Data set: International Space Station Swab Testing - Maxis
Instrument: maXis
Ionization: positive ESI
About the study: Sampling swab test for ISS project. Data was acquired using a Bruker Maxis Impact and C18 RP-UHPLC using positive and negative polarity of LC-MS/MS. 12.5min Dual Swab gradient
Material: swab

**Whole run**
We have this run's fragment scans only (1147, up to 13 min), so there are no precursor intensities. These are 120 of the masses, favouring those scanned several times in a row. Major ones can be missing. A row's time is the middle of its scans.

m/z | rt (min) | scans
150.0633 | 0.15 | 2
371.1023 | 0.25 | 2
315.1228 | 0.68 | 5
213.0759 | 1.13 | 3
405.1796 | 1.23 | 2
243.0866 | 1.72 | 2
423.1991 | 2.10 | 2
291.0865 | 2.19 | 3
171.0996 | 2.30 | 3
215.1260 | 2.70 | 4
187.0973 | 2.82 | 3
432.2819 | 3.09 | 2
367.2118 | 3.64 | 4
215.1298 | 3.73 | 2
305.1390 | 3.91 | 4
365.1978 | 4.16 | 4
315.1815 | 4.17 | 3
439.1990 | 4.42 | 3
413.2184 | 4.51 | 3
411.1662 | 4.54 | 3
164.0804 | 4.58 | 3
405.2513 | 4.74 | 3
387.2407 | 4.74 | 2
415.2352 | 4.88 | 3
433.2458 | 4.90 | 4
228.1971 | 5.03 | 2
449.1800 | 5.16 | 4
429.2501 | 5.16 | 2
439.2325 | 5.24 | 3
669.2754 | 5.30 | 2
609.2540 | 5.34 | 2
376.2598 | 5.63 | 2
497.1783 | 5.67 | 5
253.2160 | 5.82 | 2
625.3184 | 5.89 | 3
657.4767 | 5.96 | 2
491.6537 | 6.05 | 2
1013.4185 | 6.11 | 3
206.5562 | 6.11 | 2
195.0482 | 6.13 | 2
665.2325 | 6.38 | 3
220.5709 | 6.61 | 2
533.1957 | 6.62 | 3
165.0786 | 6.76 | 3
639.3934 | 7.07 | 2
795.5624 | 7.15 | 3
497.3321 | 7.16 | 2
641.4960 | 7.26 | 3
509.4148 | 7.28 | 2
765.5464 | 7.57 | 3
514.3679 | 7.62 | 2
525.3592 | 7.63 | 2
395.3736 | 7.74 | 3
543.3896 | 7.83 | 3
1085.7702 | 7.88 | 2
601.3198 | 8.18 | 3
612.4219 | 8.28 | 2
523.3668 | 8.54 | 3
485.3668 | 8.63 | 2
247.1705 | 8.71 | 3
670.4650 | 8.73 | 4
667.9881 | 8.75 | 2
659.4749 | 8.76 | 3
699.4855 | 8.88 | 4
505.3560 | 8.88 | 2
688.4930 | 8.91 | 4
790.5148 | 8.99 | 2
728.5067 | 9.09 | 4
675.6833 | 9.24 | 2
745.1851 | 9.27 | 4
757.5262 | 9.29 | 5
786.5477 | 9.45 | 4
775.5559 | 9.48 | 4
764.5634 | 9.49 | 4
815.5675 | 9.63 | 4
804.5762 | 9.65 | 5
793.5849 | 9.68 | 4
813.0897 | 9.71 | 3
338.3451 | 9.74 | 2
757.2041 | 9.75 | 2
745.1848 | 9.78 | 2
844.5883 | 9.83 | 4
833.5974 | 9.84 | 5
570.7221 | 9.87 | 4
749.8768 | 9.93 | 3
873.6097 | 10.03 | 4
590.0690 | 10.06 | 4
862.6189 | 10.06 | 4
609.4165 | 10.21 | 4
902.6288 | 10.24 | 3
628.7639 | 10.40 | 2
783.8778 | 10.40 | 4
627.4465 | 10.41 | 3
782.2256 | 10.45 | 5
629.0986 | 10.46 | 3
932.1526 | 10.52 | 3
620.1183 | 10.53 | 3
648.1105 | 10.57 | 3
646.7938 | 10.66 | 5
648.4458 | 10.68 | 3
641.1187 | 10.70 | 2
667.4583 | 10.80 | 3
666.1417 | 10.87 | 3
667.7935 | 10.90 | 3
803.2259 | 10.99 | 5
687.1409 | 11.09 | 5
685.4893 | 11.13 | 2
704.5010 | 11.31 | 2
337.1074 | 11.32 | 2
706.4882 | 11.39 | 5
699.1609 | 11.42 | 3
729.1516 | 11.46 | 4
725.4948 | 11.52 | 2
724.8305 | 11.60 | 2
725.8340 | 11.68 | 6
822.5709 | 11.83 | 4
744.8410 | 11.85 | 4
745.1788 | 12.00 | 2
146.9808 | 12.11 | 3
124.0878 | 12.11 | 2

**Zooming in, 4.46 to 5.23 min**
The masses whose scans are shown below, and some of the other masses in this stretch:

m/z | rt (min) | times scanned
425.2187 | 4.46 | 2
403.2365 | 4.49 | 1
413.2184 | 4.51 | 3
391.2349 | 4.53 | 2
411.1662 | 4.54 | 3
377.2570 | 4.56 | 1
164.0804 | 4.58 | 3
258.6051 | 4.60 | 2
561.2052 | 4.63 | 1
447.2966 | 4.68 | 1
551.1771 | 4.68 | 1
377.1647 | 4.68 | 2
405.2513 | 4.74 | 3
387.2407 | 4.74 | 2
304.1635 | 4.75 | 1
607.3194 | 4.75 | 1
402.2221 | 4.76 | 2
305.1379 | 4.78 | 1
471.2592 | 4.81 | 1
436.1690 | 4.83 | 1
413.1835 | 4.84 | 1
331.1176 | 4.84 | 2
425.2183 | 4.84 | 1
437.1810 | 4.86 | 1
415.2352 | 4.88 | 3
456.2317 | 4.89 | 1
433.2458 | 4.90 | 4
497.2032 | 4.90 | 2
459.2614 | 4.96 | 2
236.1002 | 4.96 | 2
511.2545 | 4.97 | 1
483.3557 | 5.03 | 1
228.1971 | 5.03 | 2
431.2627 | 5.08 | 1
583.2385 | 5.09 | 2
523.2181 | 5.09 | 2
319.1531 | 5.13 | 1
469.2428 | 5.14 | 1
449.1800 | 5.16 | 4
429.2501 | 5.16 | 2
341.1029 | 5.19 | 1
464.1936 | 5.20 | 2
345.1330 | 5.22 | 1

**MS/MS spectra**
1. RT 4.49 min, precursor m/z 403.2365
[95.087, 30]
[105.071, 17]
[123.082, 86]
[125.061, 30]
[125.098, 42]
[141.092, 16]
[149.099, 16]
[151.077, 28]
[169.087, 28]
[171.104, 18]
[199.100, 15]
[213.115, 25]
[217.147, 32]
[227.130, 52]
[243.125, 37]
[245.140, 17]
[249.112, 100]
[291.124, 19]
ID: By mass alone: 95.087 C7H11+. No formula scored well. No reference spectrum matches.

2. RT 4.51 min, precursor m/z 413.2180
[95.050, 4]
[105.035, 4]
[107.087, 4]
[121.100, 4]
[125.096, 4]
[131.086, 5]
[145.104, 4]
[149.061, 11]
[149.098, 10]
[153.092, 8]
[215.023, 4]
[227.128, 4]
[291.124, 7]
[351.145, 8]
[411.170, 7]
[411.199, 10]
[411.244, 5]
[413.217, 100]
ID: Best ion formula, uncertain: C19H34NaO8+.
Peaks: 413.217 C19H34NaO8+ precursor; 153.092 C9H13O2+; 149.098 C10H13O+; 149.061 C9H9O2+; 131.086 C10H11+; 125.096 C8H13O+; 107.087 C8H11+; 105.035 C7H5O+; 95.050 C6H7O+

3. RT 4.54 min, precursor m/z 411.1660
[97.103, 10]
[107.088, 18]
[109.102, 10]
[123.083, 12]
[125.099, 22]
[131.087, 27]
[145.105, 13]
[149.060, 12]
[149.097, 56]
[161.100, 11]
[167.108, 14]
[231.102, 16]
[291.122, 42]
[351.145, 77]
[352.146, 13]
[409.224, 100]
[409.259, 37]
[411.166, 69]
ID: Ion C18H28NaO9+, likely [M+Na]+ of C18H28O9; structure open.
Peaks: 411.166 C18H28NaO9+ precursor; 231.102 C12H16NaO3+; 167.108 C10H15O2+; 149.097 C10H13O+; 131.087 C10H11+; 123.083 C8H11O+; 109.102 C8H13+; 107.088 C8H11+; 97.103 C7H13+

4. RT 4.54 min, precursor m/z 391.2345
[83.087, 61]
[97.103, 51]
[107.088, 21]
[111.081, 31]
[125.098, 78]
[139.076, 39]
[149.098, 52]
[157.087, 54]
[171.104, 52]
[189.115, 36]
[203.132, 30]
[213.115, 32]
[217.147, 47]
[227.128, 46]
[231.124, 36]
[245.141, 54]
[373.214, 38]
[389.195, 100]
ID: Best ion formula, uncertain: C19H35O8+.
Peaks: 245.141 C12H21O5+; 231.124 C11H19O5+; 227.128 C12H19O4+; 213.115 C11H17O4+; 189.115 C9H17O4+; 171.104 C9H15O3+; 157.087 C8H13O3+; 149.098 C10H13O+; 139.076 C8H11O2+; 125.098 C8H13O+; 111.081 C7H11O+; 107.088 C8H11+; 97.103 C7H13+; 83.087 C6H11+

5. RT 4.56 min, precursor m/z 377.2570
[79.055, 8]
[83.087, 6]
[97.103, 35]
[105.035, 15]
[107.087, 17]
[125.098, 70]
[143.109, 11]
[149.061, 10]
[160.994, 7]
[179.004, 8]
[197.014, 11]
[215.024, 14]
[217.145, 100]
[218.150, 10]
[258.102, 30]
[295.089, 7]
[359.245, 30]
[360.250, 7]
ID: Neutral losses: H2O to 359.245. Formula candidates: C19H37O7+ 0.51. Top candidate: [M+H]+ of C19H36O7. If C19H37O7+: fragment formulas: 359.245 C19H35O6+, 217.145 C11H21O4+, 149.061 C9H9O2+, 143.109 C8H15O2+, 125.098 C8H13O+, 107.087 C8H11+, 105.035 C7H5O+, 97.103 C7H13+, 83.087 C6H11+, 79.055 C6H7+. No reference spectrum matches.

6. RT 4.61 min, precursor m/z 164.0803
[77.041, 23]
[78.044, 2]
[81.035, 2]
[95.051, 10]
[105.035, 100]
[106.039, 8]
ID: By mass alone: 95.051 C6H7O+. Formula candidates: C8H10N3O+ 0.37. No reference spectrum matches.

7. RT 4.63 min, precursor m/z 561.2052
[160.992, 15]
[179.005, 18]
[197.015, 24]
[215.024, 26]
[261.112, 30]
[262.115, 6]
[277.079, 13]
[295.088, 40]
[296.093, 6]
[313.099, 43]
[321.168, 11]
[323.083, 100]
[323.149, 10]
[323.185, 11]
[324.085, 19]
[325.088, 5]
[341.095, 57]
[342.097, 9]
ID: Formula candidates: C27H33N2O11+ 0.24. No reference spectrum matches.

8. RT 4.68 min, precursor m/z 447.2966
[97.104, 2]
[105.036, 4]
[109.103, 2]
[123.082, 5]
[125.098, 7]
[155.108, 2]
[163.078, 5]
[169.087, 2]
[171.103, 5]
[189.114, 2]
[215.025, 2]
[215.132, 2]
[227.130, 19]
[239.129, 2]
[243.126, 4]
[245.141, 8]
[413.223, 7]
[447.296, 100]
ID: By mass alone: 125.098 C8H13O+, 109.103 C8H13+. No formula scored well. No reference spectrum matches.

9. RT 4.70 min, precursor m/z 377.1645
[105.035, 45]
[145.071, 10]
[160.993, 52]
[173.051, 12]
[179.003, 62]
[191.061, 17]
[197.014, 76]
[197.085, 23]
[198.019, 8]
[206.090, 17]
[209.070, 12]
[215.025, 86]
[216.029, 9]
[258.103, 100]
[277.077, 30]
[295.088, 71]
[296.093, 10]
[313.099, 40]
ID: Formula candidates: C18H25N4O3S+ 0.17. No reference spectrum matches.

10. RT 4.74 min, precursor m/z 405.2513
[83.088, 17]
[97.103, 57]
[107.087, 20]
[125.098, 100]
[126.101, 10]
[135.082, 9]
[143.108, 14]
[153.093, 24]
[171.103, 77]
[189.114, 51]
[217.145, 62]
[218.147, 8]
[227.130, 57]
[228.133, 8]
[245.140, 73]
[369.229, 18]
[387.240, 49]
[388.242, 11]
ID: Best ion formula, uncertain: C20H37O8+.
Peaks: 387.240 C20H35O7+ loss of H2O; 369.229 C20H33O6+ loss of 2 H2O; 245.140 C12H21O5+; 227.130 C12H19O4+; 217.145 C11H21O4+; 189.114 C9H17O4+; 171.103 C9H15O3+; 153.093 C9H13O2+; 143.108 C8H15O2+; 135.082 C9H11O+; 125.098 C8H13O+; 107.087 C8H11+; 97.103 C7H13+

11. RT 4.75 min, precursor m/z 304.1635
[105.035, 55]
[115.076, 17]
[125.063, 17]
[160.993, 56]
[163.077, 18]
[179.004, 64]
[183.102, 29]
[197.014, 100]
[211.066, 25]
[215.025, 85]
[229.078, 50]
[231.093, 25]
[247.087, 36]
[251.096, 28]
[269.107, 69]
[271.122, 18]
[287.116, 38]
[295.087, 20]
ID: No formula scored well. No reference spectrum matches.

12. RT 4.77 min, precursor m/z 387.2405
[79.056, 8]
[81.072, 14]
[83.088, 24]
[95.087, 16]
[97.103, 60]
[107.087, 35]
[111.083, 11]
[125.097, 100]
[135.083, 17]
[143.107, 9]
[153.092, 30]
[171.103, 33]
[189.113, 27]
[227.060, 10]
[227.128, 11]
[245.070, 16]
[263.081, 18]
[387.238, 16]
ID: The ion is C20H35O7+.
Peaks: 387.238 C20H35O7+ precursor; 227.128 C12H19O4+; 189.113 C9H17O4+; 171.103 C9H15O3+; 153.092 C9H13O2+; 143.107 C8H15O2+; 135.083 C9H11O+; 125.097 C8H13O+; 107.087 C8H11+; 97.103 C7H13+; 95.087 C7H11+; 81.072 C6H9+; 79.056 C6H7+

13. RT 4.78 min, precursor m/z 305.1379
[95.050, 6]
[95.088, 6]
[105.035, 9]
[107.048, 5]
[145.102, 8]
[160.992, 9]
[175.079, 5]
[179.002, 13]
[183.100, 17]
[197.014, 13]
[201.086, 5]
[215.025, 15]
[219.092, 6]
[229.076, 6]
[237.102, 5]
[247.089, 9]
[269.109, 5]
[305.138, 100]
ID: No formula scored well. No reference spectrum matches.

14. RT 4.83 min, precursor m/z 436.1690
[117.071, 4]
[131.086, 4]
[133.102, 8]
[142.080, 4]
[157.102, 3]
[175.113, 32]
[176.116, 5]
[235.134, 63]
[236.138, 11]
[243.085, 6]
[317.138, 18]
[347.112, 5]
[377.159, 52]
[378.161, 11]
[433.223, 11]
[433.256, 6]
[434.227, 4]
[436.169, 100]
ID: Formula candidates: C24H26N3O3S+ 0.11. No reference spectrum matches.

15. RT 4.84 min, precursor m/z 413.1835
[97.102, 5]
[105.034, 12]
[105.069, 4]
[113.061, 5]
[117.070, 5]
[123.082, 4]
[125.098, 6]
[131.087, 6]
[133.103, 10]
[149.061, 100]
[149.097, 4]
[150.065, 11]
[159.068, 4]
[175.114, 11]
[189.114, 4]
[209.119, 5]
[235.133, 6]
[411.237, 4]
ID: Best ion formula, uncertain: C20H29O9+.
Peaks: 235.133 C14H19O3+; 209.119 C12H17O3+; 189.114 C9H17O4+; 175.114 C12H15O+; 149.097 C10H13O+; 149.061 C9H9O2+; 133.103 C10H13+; 131.087 C10H11+; 125.098 C8H13O+; 117.070 C9H9+; 113.061 C6H9O2+; 105.069 C8H9+; 105.034 C7H5O+; 97.102 C7H13+

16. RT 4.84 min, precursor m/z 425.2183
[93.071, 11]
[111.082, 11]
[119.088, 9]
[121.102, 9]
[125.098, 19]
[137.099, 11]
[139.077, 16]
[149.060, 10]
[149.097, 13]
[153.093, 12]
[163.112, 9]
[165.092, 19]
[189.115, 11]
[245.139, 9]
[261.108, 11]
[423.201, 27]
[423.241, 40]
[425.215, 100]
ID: By mass alone: 125.098 C8H13O+, 93.071 C7H9+. No formula scored well. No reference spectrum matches.

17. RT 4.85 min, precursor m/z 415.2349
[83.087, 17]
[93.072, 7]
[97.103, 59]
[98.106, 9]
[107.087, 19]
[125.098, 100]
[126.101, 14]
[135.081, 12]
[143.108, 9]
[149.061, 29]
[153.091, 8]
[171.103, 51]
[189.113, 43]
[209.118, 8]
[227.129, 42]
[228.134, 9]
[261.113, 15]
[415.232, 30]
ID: Best ion formula, uncertain: C21H35O8+.
Peaks: 415.232 C21H35O8+ precursor; 227.129 C12H19O4+; 209.118 C12H17O3+; 189.113 C9H17O4+; 171.103 C9H15O3+; 153.091 C9H13O2+; 149.061 C9H9O2+; 143.108 C8H15O2+; 135.081 C9H11O+; 125.098 C8H13O+; 107.087 C8H11+; 97.103 C7H13+; 83.087 C6H11+

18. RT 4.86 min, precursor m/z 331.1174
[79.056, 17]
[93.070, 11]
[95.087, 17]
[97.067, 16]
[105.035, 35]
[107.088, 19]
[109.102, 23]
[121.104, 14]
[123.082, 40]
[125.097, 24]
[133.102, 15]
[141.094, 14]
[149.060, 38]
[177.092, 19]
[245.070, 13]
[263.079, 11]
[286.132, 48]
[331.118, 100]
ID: Ion C18H19O6+, likely [M+H]+ of C18H18O6; structure open. This scan alone may not settle the call.
Peaks: 331.118 C18H19O6+ precursor; 177.092 C11H13O2+; 149.060 C9H9O2+; 133.102 C10H13+; 125.097 C8H13O+; 123.082 C8H11O+; 109.102 C8H13+; 105.035 C7H5O+; 95.087 C7H11+; 93.070 C7H9+; 79.056 C6H7+
Possible structures for C18H18O6 [M+H]+ (probability): 0.09 O=C(OCCOOCCOC(=O)c1ccccc1)c1ccccc1 (in silico); 0.03 O=C(OCCOCCOC(=O)c1ccccc1O)c1ccccc1 (in silico); 0.88 other

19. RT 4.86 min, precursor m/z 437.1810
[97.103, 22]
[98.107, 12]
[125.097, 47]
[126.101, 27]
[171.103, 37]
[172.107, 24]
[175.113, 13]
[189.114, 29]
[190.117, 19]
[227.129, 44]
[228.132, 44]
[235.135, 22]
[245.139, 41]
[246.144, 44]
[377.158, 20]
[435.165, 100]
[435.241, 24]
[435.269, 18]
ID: Ion C20H30NaO9+, likely [M+Na]+ of C20H30O9; structure open.
Peaks: 377.158 C18H26NaO7+ loss of C2H4O2; 235.135 C14H19O3+; 189.114 C9H17O4+; 175.113 C12H15O+; 171.103 C9H15O3+; 125.097 C8H13O+; 97.103 C7H13+

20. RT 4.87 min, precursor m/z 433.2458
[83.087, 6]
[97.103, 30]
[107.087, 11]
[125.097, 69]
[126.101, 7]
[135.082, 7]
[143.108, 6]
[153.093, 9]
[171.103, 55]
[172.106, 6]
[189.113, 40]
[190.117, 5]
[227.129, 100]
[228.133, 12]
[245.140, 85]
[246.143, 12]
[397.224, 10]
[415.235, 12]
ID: Best ion formula, uncertain: C21H37O9+.
Peaks: 415.235 C21H35O8+ loss of H2O; 397.224 C21H33O7+ loss of 2 H2O; 245.140 C12H21O5+; 227.129 C12H19O4+; 189.113 C9H17O4+; 171.103 C9H15O3+; 153.093 C9H13O2+; 143.108 C8H15O2+; 135.082 C9H11O+; 125.097 C8H13O+; 107.087 C8H11+; 97.103 C7H13+; 83.087 C6H11+

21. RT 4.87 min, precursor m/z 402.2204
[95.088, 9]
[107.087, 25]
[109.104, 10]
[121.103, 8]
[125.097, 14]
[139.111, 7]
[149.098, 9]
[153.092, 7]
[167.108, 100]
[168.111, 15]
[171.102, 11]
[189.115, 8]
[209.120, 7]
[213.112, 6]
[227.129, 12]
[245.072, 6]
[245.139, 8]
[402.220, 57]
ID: By mass alone: 121.103 C9H13+, 107.087 C8H11+. No formula scored well. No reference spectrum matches.

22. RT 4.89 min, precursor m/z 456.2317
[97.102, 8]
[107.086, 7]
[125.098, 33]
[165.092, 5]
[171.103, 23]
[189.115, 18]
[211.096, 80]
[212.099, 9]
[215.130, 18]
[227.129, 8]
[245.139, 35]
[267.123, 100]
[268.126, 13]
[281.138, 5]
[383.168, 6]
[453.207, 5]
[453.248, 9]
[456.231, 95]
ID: By mass alone: 97.102 C7H13+. Formula candidates: C25H34N3O3S+ 0.16. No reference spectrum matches.

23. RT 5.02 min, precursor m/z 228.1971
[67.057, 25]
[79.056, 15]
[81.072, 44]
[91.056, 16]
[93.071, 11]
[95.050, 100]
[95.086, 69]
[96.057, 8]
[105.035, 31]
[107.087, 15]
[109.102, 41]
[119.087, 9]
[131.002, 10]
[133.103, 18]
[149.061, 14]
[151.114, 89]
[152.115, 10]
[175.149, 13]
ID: Ion C13H26NO2+, likely [M+NH4]+ of C13H22O2; structure open.
Peaks: 175.149 C13H19+ loss of 2 H2O + NH3; 151.114 C10H15O+; 133.103 C10H13+; 119.087 C9H11+; 109.102 C8H13+; 107.087 C8H11+; 95.086 C7H11+; 95.050 C6H7O+; 93.071 C7H9+; 91.056 C7H7+; 81.072 C6H9+

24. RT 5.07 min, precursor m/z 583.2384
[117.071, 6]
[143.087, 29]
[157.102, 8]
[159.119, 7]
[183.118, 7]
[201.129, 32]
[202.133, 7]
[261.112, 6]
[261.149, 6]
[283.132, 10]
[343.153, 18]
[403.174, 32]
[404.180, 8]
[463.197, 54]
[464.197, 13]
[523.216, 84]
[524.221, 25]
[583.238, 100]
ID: Best ion formula, uncertain: C26H40NaO13+.
Peaks: 583.238 C26H40NaO13+ precursor; 523.216 C24H36NaO11+ loss of C2H4O2; 403.174 C20H28NaO7+; 343.153 C18H24NaO5+; 201.129 C14H17O+; 183.118 C14H15+; 159.119 C12H15+; 157.102 C12H13+; 143.087 C11H11+; 117.071 C9H9+

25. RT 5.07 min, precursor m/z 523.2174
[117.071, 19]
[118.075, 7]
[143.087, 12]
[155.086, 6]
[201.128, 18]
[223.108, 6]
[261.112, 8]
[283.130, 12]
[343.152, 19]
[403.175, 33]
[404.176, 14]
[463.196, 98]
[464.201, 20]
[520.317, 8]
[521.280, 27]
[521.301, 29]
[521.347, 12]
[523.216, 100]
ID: Ion C24H36NaO11+, likely [M+Na]+ of C24H36O11; structure open.
Peaks: 523.216 C24H36NaO11+ precursor; 463.196 C22H32NaO9+ loss of C2H4O2; 343.152 C18H24NaO5+; 283.130 C16H20NaO3+; 223.108 C14H16NaO+; 201.128 C14H17O+; 155.086 C12H11+; 143.087 C11H11+; 117.071 C9H9+

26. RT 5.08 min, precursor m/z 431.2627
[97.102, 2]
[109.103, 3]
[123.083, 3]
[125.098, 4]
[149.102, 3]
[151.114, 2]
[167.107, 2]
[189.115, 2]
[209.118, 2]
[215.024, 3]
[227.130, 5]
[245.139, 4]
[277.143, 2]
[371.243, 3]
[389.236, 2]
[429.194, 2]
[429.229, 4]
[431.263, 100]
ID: Neutral losses: C2H4O2 to 371.243. By mass alone: 151.114 C10H15O+, 109.103 C8H13+, 97.102 C7H13+. No formula scored well. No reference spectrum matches.

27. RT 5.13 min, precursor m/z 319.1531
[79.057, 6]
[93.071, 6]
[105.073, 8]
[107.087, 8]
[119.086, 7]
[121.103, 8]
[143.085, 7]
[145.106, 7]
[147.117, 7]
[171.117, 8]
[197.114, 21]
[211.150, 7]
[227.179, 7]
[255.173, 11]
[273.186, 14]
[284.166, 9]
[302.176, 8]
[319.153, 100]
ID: By mass alone: 121.103 C9H13+, 107.087 C8H11+, 93.071 C7H9+. No formula scored well. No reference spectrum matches.

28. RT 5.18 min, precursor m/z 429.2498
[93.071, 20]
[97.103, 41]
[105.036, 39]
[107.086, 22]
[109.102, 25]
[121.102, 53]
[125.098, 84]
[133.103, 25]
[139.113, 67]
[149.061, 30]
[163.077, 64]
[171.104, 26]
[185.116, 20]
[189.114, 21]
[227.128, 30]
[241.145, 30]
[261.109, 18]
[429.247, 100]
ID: Formula candidates: C22H37O8+ 0.79; C23H33N4O4+ 0.17. If C22H37O8+: fragment formulas: 241.145 C13H21O4+, 227.128 C12H19O4+, 189.114 C9H17O4+, 185.116 C10H17O3+, 171.104 C9H15O3+, 163.077 C10H11O2+, 149.061 C9H9O2+, 139.113 C9H15O+, 133.103 C10H13+, 125.098 C8H13O+, 121.102 C9H13+, 109.102 C8H13+, 107.086 C8H11+, 105.036 C7H5O+, 97.103 C7H13+, 93.071 C7H9+. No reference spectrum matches.

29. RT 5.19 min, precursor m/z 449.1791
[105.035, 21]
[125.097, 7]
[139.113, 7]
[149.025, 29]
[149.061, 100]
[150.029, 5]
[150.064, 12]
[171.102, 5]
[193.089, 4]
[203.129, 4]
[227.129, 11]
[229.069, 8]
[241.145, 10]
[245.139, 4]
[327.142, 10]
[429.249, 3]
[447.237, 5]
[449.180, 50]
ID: Best ion formula, uncertain: C21H30NaO9+. This scan alone may not settle the call.
Peaks: 449.180 C21H30NaO9+ precursor; 241.145 C13H21O4+; 229.069 C8H14NaO6+; 227.129 C12H19O4+; 193.089 C11H13O3+; 171.102 C9H15O3+; 149.061 C9H9O2+; 149.025 C8H5O3+; 139.113 C9H15O+; 125.097 C8H13O+; 105.035 C7H5O+

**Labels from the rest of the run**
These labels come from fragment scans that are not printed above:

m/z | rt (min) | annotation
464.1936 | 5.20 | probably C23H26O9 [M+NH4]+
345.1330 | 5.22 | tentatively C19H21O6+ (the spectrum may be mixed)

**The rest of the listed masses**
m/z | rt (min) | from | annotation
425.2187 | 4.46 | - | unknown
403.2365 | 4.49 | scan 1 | unknown
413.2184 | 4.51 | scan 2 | tentatively C19H34NaO8+
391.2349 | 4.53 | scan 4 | tentatively C19H35O8+
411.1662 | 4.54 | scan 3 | probably C18H28O9 [M+Na]+
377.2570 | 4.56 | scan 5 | unknown
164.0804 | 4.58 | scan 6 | unknown
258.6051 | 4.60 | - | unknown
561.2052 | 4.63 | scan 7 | unknown
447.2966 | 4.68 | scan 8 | unknown
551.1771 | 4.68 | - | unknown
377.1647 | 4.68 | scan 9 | unknown
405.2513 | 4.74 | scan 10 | tentatively C20H37O8+
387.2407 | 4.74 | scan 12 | C20H35O7+
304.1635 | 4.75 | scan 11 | unknown
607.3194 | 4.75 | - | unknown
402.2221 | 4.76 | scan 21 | unknown
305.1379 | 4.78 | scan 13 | unknown
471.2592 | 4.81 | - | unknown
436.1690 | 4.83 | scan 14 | unknown
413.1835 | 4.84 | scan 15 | tentatively C20H29O9+
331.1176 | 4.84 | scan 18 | probably C18H18O6 [M+H]+
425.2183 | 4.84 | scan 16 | unknown
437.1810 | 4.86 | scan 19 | probably C20H30O9 [M+Na]+
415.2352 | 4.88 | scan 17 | tentatively C21H35O8+
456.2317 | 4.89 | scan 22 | unknown
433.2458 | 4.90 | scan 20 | tentatively C21H37O9+
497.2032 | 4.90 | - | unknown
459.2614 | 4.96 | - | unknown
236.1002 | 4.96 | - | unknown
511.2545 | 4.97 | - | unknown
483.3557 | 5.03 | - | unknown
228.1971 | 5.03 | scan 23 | probably C13H22O2 [M+NH4]+
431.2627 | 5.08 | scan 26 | unknown
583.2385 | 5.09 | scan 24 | tentatively C26H40NaO13+
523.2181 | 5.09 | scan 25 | probably C24H36O11 [M+Na]+
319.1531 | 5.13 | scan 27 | unknown
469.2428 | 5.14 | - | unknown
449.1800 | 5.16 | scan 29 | tentatively C21H30NaO9+
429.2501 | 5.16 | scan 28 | unknown
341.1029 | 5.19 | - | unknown